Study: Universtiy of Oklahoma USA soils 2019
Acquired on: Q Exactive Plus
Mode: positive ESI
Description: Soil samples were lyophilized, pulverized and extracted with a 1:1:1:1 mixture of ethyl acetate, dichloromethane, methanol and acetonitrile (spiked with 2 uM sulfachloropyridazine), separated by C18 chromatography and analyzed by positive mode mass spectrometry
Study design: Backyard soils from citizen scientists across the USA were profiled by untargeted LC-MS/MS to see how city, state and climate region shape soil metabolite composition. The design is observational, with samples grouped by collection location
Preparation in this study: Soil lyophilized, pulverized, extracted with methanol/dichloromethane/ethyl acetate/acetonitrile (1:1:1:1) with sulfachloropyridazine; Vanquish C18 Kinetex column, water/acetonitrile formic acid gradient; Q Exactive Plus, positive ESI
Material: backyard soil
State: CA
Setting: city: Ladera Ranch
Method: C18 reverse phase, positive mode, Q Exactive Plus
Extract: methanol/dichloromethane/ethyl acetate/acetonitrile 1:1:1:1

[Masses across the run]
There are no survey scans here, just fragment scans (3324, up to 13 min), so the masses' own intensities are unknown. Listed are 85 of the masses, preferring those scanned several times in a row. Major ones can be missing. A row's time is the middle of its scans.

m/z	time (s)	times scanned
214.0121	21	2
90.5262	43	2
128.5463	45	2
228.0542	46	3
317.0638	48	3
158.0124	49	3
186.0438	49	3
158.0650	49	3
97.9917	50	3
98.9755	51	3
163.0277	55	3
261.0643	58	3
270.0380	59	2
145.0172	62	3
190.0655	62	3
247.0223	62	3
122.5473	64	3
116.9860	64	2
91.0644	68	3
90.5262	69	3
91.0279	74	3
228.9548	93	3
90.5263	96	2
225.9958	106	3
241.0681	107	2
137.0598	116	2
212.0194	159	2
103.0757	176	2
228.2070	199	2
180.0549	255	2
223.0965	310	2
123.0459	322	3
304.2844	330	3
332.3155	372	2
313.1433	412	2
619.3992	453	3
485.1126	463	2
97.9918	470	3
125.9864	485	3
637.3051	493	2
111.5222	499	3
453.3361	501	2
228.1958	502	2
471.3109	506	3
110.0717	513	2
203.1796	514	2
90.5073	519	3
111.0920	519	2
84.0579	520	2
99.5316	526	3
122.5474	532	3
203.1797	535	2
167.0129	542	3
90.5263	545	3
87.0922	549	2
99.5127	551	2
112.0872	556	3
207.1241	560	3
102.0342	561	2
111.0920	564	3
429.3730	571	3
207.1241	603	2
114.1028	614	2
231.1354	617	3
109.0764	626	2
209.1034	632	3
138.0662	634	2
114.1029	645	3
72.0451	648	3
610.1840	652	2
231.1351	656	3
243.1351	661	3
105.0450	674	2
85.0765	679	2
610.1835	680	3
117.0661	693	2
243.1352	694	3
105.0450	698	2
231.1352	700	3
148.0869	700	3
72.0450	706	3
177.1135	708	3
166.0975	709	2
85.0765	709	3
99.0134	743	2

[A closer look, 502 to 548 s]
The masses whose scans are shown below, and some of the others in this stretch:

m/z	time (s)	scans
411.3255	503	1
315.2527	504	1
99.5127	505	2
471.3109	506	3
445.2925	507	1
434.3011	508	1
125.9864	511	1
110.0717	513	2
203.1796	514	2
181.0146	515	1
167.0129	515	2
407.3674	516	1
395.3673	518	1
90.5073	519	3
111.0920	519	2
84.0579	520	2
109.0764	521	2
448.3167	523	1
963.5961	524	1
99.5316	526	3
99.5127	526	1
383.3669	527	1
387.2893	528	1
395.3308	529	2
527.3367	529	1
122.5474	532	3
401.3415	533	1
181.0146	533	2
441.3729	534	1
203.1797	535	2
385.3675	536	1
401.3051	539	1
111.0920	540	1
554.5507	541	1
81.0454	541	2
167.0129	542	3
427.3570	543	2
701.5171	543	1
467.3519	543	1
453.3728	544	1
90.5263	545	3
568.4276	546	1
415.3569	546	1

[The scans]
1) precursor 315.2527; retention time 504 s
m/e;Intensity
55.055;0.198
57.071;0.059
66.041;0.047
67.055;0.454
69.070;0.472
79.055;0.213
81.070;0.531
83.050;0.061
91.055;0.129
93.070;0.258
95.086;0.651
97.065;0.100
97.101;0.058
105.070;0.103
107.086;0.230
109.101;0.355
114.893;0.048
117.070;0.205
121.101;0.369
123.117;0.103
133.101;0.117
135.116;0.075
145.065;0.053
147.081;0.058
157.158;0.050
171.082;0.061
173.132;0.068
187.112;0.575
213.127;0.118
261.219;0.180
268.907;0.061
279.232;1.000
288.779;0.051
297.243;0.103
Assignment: C18H35O4+; most likely C18H34O4 as [M+H]+. No structure assigned. Estimated probability 0.77.
Annotated peaks: 297.243 C18H33O3+; 279.232 C18H31O2+; 157.158 C10H21O+; 147.081 C10H11O+; 135.116 C10H15+; 133.101 C10H13+; 123.117 C9H15+; 121.101 C9H13+; 117.070 C9H9+; 109.101 C8H13+; 107.086 C8H11+; 105.070 C8H9+; 97.101 C7H13+; 97.065 C6H9O+; 95.086 C7H11+; 93.070 C7H9+; 91.055 C7H7+; 83.050 C5H7O+; 81.070 C6H9+; 79.055 C6H7+; 69.070 C5H9+; 67.055 C5H7+; 57.071 C4H9+; 55.055 C4H7+

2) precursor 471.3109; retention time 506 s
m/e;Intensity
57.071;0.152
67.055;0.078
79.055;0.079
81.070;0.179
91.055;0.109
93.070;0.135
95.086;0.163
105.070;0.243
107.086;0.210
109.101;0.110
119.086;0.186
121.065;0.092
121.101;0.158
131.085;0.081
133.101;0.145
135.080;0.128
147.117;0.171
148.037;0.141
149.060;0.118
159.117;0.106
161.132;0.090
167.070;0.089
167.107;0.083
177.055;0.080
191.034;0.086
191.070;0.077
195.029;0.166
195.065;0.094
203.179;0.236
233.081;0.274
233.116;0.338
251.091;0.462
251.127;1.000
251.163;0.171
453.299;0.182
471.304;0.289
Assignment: C29H43O5+; most likely C29H42O5 as [M+H]+. No structure assigned. Estimated probability 0.71.
Annotated peaks: 453.299 C29H41O4+; 251.127 C14H19O4+; 251.091 C13H15O5+; 233.081 C13H13O4+; 203.179 C15H23+; 195.065 C10H11O4+; 195.029 C9H7O5+; 191.070 C11H11O3+; 191.034 C10H7O4+; 177.055 C10H9O3+; 167.107 C10H15O2+; 167.070 C9H11O3+; 161.132 C12H17+; 159.117 C12H15+; 149.060 C9H9O2+; 147.117 C11H15+; 135.080 C9H11O+; 133.101 C10H13+; 131.085 C10H11+; 121.101 C9H13+; 121.065 C8H9O+; 119.086 C9H11+; 109.101 C8H13+; 107.086 C8H11+; 105.070 C8H9+; 95.086 C7H11+; 93.070 C7H9+; 91.055 C7H7+; 81.070 C6H9+; 79.055 C6H7+; 67.055 C5H7+; 57.071 C4H9+

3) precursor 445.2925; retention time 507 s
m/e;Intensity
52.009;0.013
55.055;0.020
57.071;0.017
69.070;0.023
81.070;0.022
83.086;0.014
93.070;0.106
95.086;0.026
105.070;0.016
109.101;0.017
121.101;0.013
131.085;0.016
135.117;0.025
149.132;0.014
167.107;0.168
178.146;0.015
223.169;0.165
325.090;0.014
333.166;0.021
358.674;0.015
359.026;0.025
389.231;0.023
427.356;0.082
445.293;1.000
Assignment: C25H42NaO5+; most likely C25H42O5 as [M+Na]+. No structure assigned. Another ion of the same compound would help confirm this. Estimated probability 0.79.
Annotated peaks: 445.293 C25H42NaO5+ precursor; 389.231 C21H34NaO5+; 223.169 C14H23O2+; 167.107 C10H15O2+; 149.132 C11H17+; 135.117 C10H15+; 131.085 C10H11+; 121.101 C9H13+; 109.101 C8H13+; 105.070 C8H9+; 95.086 C7H11+; 93.070 C7H9+; 83.086 C6H11+; 81.070 C6H9+; 69.070 C5H9+; 57.071 C4H9+; 55.055 C4H7+

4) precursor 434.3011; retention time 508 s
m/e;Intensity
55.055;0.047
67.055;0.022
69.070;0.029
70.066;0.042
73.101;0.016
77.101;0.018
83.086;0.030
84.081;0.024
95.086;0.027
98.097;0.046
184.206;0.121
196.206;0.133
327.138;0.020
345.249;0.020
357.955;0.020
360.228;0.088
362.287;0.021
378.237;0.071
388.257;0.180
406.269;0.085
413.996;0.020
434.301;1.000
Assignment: Tentative composition C24H40N3O4+. Estimated probability 0.72.
Annotated peaks: 434.301 C24H40N3O4+ precursor; 406.269 C22H36N3O4+; 360.228 C20H30N3O3+; 196.206 C13H26N+; 184.206 C12H26N+; 98.097 C6H12N+; 95.086 C7H11+; 84.081 C5H10N+; 83.086 C6H11+; 73.101 C5H13+; 70.066 C4H8N+; 69.070 C5H9+; 67.055 C5H7+; 55.055 C4H7+

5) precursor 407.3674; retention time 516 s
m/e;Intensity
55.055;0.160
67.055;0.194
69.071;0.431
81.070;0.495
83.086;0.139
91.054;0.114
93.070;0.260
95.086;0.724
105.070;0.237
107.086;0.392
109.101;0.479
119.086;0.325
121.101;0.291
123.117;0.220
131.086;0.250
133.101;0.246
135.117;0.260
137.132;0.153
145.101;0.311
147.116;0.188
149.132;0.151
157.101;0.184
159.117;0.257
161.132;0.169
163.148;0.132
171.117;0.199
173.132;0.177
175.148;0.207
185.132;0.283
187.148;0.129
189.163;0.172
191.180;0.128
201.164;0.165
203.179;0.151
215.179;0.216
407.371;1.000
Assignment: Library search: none. Tentative formulas, best first: C30H47+, score 0.89. Assuming C30H47+: fragments: 215.179 C16H23+, 201.164 C15H21+, 191.180 C14H23+, 189.163 C14H21+, 187.148 C14H19+, 185.132 C14H17+, 175.148 C13H19+, 173.132 C13H17+, 171.117 C13H15+, 163.148 C12H19+, 161.132 C12H17+, 159.117 C12H15+, 157.101 C12H13+, 149.132 C11H17+, 147.116 C11H15+, 145.101 C11H13+, 137.132 C10H17+, 135.117 C10H15+, 133.101 C10H13+, 131.086 C10H11+, 123.117 C9H15+, 121.101 C9H13+, 119.086 C9H11+, 109.101 C8H13+, 107.086 C8H11+, 105.070 C8H9+, 95.086 C7H11+, 93.070 C7H9+, 91.054 C7H7+, 83.086 C6H11+, 81.070 C6H9+, 69.071 C5H9+, 67.055 C5H7+, 55.055 C4H7+.

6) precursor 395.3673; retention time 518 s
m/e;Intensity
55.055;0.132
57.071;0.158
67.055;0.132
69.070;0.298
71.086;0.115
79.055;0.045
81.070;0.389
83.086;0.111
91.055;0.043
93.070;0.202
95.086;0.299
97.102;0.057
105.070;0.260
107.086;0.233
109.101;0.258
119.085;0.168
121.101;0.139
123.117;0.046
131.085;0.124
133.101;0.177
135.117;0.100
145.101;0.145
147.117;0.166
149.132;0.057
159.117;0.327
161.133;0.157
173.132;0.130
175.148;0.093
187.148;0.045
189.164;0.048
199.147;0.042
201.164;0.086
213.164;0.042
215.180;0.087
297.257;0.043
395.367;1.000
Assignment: C29H47+; most likely C29H50O2 as [M+H-2H2O]+. No structure assigned. Estimated probability 0.86. Class: Steroids and steroid derivatives.
Annotated peaks: 395.367 C29H47+ precursor; 297.257 C22H33+; 215.180 C16H23+; 213.164 C16H21+; 201.164 C15H21+; 189.164 C14H21+; 187.148 C14H19+; 175.148 C13H19+; 173.132 C13H17+; 161.133 C12H17+; 159.117 C12H15+; 149.132 C11H17+; 147.117 C11H15+; 145.101 C11H13+; 135.117 C10H15+; 133.101 C10H13+; 131.085 C10H11+; 123.117 C9H15+; 121.101 C9H13+; 119.085 C9H11+; 109.101 C8H13+; 107.086 C8H11+; 105.070 C8H9+; 97.102 C7H13+; 95.086 C7H11+; 93.070 C7H9+; 91.055 C7H7+; 83.086 C6H11+; 81.070 C6H9+; 79.055 C6H7+; 71.086 C5H11+; 69.070 C5H9+; 67.055 C5H7+; 57.071 C4H9+; 55.055 C4H7+

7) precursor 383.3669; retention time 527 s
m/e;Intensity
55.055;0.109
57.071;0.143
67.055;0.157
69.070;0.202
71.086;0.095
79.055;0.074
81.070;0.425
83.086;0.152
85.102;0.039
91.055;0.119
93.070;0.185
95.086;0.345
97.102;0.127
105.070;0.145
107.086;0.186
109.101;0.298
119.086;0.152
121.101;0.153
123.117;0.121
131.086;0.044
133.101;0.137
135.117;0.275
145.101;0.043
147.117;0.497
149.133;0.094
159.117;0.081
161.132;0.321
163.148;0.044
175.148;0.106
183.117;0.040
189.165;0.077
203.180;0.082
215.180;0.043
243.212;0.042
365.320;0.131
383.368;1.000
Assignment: Ion formula C28H47+; adduct and structure open. Estimated probability 1.00. Class: Steroids and steroid derivatives.
Annotated peaks: 383.368 C28H47+ precursor; 243.212 C18H27+; 215.180 C16H23+; 203.180 C15H23+; 189.165 C14H21+; 175.148 C13H19+; 163.148 C12H19+; 161.132 C12H17+; 159.117 C12H15+; 149.133 C11H17+; 147.117 C11H15+; 145.101 C11H13+; 135.117 C10H15+; 133.101 C10H13+; 131.086 C10H11+; 123.117 C9H15+; 121.101 C9H13+; 119.086 C9H11+; 109.101 C8H13+; 107.086 C8H11+; 105.070 C8H9+; 97.102 C7H13+; 95.086 C7H11+; 93.070 C7H9+; 91.055 C7H7+; 85.102 C6H13+; 83.086 C6H11+; 81.070 C6H9+; 79.055 C6H7+; 71.086 C5H11+; 69.070 C5H9+; 67.055 C5H7+; 57.071 C4H9+; 55.055 C4H7+
Candidates, with the chance of each: Campesterol, CC(C)C(C)CCC(C)C1CCC2C3CC=C4CC(O)CCC4(C)C3CCC12C as [M+H-H2O]+: 26%; 6alpha-hydroxycampestanol, CC(C)C(C)CCC(C)C1CCC2C3CC(O)C4CC(O)CCC4(C)C3CCC12C as [M+H-2H2O]+: 4%; not listed: 70%

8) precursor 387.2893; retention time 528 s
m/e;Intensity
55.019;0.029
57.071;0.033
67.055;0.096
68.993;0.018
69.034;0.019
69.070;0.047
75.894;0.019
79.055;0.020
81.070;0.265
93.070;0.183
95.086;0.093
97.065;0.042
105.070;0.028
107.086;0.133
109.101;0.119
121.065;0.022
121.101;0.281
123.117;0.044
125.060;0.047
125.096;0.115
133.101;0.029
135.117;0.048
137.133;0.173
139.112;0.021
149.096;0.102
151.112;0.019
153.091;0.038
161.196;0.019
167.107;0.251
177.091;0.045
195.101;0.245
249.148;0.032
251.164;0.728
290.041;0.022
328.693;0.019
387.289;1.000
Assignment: Ion formula C25H39O3+; adduct and structure open. Estimated probability 0.99.
Annotated peaks: 387.289 C25H39O3+ precursor; 251.164 C15H23O3+; 249.148 C15H21O3+; 195.101 C11H15O3+; 177.091 C11H13O2+; 167.107 C10H15O2+; 153.091 C9H13O2+; 149.096 C10H13O+; 137.133 C10H17+; 135.117 C10H15+; 133.101 C10H13+; 125.096 C8H13O+; 125.060 C7H9O2+; 123.117 C9H15+; 121.101 C9H13+; 109.101 C8H13+; 107.086 C8H11+; 97.065 C6H9O+; 95.086 C7H11+; 93.070 C7H9+; 81.070 C6H9+; 69.070 C5H9+; 67.055 C5H7+; 57.071 C4H9+

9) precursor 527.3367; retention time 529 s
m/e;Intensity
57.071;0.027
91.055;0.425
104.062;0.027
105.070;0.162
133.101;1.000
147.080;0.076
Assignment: Tentative composition C32H47O6+. Estimated probability 0.78.
Annotated peaks: 147.080 C10H11O+; 133.101 C10H13+; 105.070 C8H9+; 91.055 C7H7+

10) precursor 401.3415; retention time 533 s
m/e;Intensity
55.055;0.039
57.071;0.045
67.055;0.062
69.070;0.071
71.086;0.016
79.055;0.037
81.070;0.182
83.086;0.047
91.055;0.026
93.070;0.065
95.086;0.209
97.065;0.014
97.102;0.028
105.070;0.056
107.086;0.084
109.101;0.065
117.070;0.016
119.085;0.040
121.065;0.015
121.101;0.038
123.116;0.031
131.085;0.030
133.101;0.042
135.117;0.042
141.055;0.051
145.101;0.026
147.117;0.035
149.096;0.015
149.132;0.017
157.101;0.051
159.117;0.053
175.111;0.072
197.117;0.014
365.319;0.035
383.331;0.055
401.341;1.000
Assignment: Ion formula C27H45O2+; adduct and structure open. Estimated probability 1.00. Class: Steroids and steroid derivatives.
Annotated peaks: 401.341 C27H45O2+ precursor; 383.331 C27H43O+; 365.319 C27H41+; 175.111 C12H15O+; 159.117 C12H15+; 157.101 C12H13+; 149.132 C11H17+; 149.096 C10H13O+; 147.117 C11H15+; 145.101 C11H13+; 135.117 C10H15+; 133.101 C10H13+; 131.085 C10H11+; 123.116 C9H15+; 121.101 C9H13+; 121.065 C8H9O+; 119.085 C9H11+; 117.070 C9H9+; 109.101 C8H13+; 107.086 C8H11+; 105.070 C8H9+; 97.102 C7H13+; 97.065 C6H9O+; 95.086 C7H11+; 93.070 C7H9+; 91.055 C7H7+; 83.086 C6H11+; 81.070 C6H9+; 79.055 C6H7+; 71.086 C5H11+; 69.070 C5H9+; 67.055 C5H7+; 57.071 C4H9+; 55.055 C4H7+

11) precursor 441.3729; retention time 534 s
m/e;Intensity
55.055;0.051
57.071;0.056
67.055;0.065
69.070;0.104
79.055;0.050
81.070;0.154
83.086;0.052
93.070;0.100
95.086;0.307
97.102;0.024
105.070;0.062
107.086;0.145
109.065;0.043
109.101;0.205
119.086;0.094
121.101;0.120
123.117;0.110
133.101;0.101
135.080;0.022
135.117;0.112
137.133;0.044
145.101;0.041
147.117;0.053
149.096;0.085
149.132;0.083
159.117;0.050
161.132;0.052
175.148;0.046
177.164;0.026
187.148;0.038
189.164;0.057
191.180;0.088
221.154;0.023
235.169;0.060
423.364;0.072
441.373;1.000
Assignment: C30H49O2+; most likely C30H48O2 as [M+H]+. No structure assigned. Estimated probability 0.83. Class: Prenol lipids.
Annotated peaks: 441.373 C30H49O2+ precursor; 423.364 C30H47O+; 235.169 C15H23O2+; 221.154 C14H21O2+; 191.180 C14H23+; 189.164 C14H21+; 187.148 C14H19+; 177.164 C13H21+; 175.148 C13H19+; 161.132 C12H17+; 159.117 C12H15+; 149.132 C11H17+; 149.096 C10H13O+; 147.117 C11H15+; 145.101 C11H13+; 137.133 C10H17+; 135.117 C10H15+; 135.080 C9H11O+; 133.101 C10H13+; 123.117 C9H15+; 121.101 C9H13+; 119.086 C9H11+; 109.101 C8H13+; 109.065 C7H9O+; 107.086 C8H11+; 105.070 C8H9+; 97.102 C7H13+; 95.086 C7H11+; 93.070 C7H9+; 83.086 C6H11+; 81.070 C6H9+; 79.055 C6H7+; 69.070 C5H9+; 67.055 C5H7+; 57.071 C4H9+; 55.055 C4H7+
Candidates for C30H48O2 [M+H]+, with the chance of each: allobetulone, CC1(C)CCC23CCC4(C)C(CCC5C6(C)CCC(=O)C(C)(C)C6CCC54C)C2C1OC3: 8%; Canophyllal, CC1C(=O)CCC2C1(C)CCC1C2(C)CCC2(C)C3CC(C)(C)CCC3(C=O)CCC12C: 6%; not listed: 86%

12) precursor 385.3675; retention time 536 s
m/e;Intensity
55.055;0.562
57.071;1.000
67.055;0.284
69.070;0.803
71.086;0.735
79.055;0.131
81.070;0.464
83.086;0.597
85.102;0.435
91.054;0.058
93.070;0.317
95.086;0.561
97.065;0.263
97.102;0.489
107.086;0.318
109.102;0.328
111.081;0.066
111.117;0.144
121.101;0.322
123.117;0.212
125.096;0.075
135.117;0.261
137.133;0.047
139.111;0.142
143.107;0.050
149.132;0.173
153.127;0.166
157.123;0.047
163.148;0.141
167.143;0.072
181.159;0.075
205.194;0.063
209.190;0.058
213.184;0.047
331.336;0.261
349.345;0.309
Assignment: C24H49O3+; most likely C24H48O3 as [M+H]+. No structure assigned. Estimated probability 0.99. Class: Fatty Acyls.
Annotated peaks: 331.336 C24H43+; 209.190 C14H25O+; 181.159 C12H21O+; 167.143 C11H19O+; 163.148 C12H19+; 157.123 C9H17O2+; 153.127 C10H17O+; 149.132 C11H17+; 143.107 C8H15O2+; 139.111 C9H15O+; 137.133 C10H17+; 135.117 C10H15+; 125.096 C8H13O+; 123.117 C9H15+; 121.101 C9H13+; 111.117 C8H15+; 111.081 C7H11O+; 109.102 C8H13+; 107.086 C8H11+; 97.102 C7H13+; 97.065 C6H9O+; 95.086 C7H11+; 93.070 C7H9+; 91.054 C7H7+; 85.102 C6H13+; 83.086 C6H11+; 81.070 C6H9+; 79.055 C6H7+; 71.086 C5H11+; 69.070 C5H9+; 67.055 C5H7+; 57.071 C4H9+; 55.055 C4H7+

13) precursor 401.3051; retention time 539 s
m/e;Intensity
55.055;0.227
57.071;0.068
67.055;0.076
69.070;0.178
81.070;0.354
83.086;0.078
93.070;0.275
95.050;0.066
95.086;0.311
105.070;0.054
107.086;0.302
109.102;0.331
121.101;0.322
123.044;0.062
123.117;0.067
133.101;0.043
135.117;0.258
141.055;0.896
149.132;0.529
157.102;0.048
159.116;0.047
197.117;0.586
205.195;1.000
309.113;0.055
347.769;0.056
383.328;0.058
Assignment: Ion formula C26H41O3+; adduct and structure open. Estimated probability 1.00. Class: Prenol lipids.
Annotated peaks: 205.195 C15H25+; 197.117 C11H17O3+; 159.116 C12H15+; 157.102 C12H13+; 149.132 C11H17+; 141.055 C7H9O3+; 135.117 C10H15+; 133.101 C10H13+; 123.117 C9H15+; 123.044 C7H7O2+; 121.101 C9H13+; 109.102 C8H13+; 107.086 C8H11+; 105.070 C8H9+; 95.086 C7H11+; 95.050 C6H7O+; 93.070 C7H9+; 83.086 C6H11+; 81.070 C6H9+; 69.070 C5H9+; 67.055 C5H7+; 57.071 C4H9+; 55.055 C4H7+

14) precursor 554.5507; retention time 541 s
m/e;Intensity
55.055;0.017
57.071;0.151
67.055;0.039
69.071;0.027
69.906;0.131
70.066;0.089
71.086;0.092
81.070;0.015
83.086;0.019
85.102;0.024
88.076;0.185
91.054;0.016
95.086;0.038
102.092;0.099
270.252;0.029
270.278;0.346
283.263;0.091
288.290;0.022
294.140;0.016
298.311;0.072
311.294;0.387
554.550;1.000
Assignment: Ion formula C35H72NO3+; adduct and structure open. Estimated probability 0.99.
Annotated peaks: 554.550 C35H72NO3+ precursor; 311.294 C20H39O2+; 298.311 C19H40NO+; 288.290 C17H38NO2+; 283.263 C18H35O2+; 95.086 C7H11+; 91.054 C7H7+; 85.102 C6H13+; 83.086 C6H11+; 71.086 C5H11+; 69.071 C5H9+; 67.055 C5H7+; 57.071 C4H9+; 55.055 C4H7+

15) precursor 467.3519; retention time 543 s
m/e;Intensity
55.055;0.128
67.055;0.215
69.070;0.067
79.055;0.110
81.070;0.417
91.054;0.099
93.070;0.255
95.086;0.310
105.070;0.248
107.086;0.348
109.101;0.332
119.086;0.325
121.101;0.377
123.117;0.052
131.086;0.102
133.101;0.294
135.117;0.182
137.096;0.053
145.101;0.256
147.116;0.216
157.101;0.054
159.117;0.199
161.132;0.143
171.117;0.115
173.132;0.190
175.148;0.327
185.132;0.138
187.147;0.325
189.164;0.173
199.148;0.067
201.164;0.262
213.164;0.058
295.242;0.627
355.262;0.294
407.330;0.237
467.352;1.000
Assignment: Tentative composition C31H47O3+. This spectrum alone may not be enough to confirm it. Estimated probability 0.61.
Annotated peaks: 467.352 C31H47O3+ precursor; 295.242 C22H31+; 213.164 C16H21+; 201.164 C15H21+; 199.148 C15H19+; 189.164 C14H21+; 185.132 C14H17+; 175.148 C13H19+; 173.132 C13H17+; 171.117 C13H15+; 161.132 C12H17+; 159.117 C12H15+; 157.101 C12H13+; 147.116 C11H15+; 145.101 C11H13+; 137.096 C9H13O+; 135.117 C10H15+; 133.101 C10H13+; 131.086 C10H11+; 123.117 C9H15+; 121.101 C9H13+; 119.086 C9H11+; 109.101 C8H13+; 107.086 C8H11+; 105.070 C8H9+; 95.086 C7H11+; 93.070 C7H9+; 91.054 C7H7+; 81.070 C6H9+; 79.055 C6H7+; 69.070 C5H9+; 67.055 C5H7+; 55.055 C4H7+

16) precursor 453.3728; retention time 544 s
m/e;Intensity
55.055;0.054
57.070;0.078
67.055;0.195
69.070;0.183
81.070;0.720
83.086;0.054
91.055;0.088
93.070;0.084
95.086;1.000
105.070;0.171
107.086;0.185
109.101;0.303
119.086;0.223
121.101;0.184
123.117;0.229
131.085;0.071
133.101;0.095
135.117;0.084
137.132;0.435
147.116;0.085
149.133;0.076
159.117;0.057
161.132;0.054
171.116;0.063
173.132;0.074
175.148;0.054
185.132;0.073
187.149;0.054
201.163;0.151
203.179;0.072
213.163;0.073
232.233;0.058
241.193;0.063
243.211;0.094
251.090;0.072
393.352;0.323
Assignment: Ion formula C31H49O2+; adduct and structure open. Estimated probability 1.00.
Annotated peaks: 393.352 C29H45+; 243.211 C18H27+; 201.163 C15H21+; 187.149 C14H19+; 185.132 C14H17+; 175.148 C13H19+; 173.132 C13H17+; 171.116 C13H15+; 161.132 C12H17+; 159.117 C12H15+; 149.133 C11H17+; 147.116 C11H15+; 137.132 C10H17+; 135.117 C10H15+; 133.101 C10H13+; 131.085 C10H11+; 123.117 C9H15+; 121.101 C9H13+; 119.086 C9H11+; 109.101 C8H13+; 107.086 C8H11+; 105.070 C8H9+; 95.086 C7H11+; 93.070 C7H9+; 91.055 C7H7+; 83.086 C6H11+; 81.070 C6H9+; 69.070 C5H9+; 67.055 C5H7+; 57.070 C4H9+; 55.055 C4H7+

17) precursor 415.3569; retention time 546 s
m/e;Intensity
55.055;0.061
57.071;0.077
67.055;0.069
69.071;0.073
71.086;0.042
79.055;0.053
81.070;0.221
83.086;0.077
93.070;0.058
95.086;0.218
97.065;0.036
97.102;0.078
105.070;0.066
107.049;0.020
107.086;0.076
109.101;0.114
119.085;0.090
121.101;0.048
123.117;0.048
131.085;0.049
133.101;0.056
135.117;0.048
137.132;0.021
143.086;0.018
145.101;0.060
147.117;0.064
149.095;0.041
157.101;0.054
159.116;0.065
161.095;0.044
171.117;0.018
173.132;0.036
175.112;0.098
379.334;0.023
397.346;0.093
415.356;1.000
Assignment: C28H47O2+; most likely C28H46O2 as [M+H]+. No structure assigned. Estimated probability 0.85.
Annotated peaks: 415.356 C28H47O2+ precursor; 397.346 C28H45O+; 175.112 C12H15O+; 173.132 C13H17+; 171.117 C13H15+; 161.095 C11H13O+; 157.101 C12H13+; 149.095 C10H13O+; 147.117 C11H15+; 145.101 C11H13+; 143.086 C11H11+; 137.132 C10H17+; 135.117 C10H15+; 133.101 C10H13+; 131.085 C10H11+; 123.117 C9H15+; 121.101 C9H13+; 119.085 C9H11+; 109.101 C8H13+; 107.086 C8H11+; 107.049 C7H7O+; 105.070 C8H9+; 97.102 C7H13+; 97.065 C6H9O+; 95.086 C7H11+; 93.070 C7H9+; 83.086 C6H11+; 81.070 C6H9+; 79.055 C6H7+; 71.086 C5H11+; 69.071 C5H9+; 67.055 C5H7+; 57.071 C4H9+; 55.055 C4H7+
Candidates for C28H46O2 [M+H]+, with the chance of each: 7-Ketocampesterol, CC(C)C(C)CCC(C)C1CCC2C3C(=O)C=C4CC(O)CCC4(C)C3CCC12C: 12%; CC(C)C(C)CCC(C)C1CCC2C3C(C=O)=C4CC(O)CCC4(C)C3CCC12C: 10%; 5a-Campestan-3,6-dion, CC(C)C(C)CCC(C)C1CCC2C3CC(=O)C4CC(=O)CCC4(C)C3CCC12C: 4%; CCC(CCCC1CCC2C3C(=O)C=C4CC(O)CCC4(C)C3CCC12C)C(C)C: 4%; CC(CCCC(C)(C)C)C1CCC2C3C(=O)C=C4CC(O)CCC4(C)C3CCC12C: 3%; not listed: 67%

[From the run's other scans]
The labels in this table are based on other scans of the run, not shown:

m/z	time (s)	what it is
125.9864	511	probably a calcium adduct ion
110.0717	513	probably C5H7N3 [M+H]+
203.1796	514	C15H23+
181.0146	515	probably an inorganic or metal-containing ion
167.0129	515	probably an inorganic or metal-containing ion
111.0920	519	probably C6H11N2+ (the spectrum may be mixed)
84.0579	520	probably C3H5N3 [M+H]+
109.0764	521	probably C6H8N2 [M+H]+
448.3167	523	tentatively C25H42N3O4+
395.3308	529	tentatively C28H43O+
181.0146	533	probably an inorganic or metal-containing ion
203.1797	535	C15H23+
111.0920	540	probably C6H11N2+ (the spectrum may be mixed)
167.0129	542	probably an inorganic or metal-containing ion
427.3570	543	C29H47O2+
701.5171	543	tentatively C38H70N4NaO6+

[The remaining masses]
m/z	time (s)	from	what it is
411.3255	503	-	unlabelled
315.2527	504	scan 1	probably C18H34O4 [M+H]+
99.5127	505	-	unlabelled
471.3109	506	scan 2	probably C29H42O5 [M+H]+
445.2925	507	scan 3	probably C25H42O5 [M+Na]+
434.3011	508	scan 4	tentatively C24H40N3O4+
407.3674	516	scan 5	unlabelled
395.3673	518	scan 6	probably C29H50O2 [M+H-2H2O]+
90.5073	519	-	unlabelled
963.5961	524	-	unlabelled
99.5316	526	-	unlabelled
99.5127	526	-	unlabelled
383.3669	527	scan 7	C28H47+
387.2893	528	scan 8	C25H39O3+
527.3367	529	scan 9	tentatively C32H47O6+
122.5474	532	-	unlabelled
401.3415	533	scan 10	C27H45O2+
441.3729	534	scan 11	probably C30H48O2 [M+H]+
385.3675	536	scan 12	probably C24H48O3 [M+H]+
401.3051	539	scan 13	C26H41O3+
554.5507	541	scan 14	C35H72NO3+
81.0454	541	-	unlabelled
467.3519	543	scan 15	tentatively C31H47O3+
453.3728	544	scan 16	C31H49O2+
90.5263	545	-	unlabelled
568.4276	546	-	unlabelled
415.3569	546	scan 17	probably C28H46O2 [M+H]+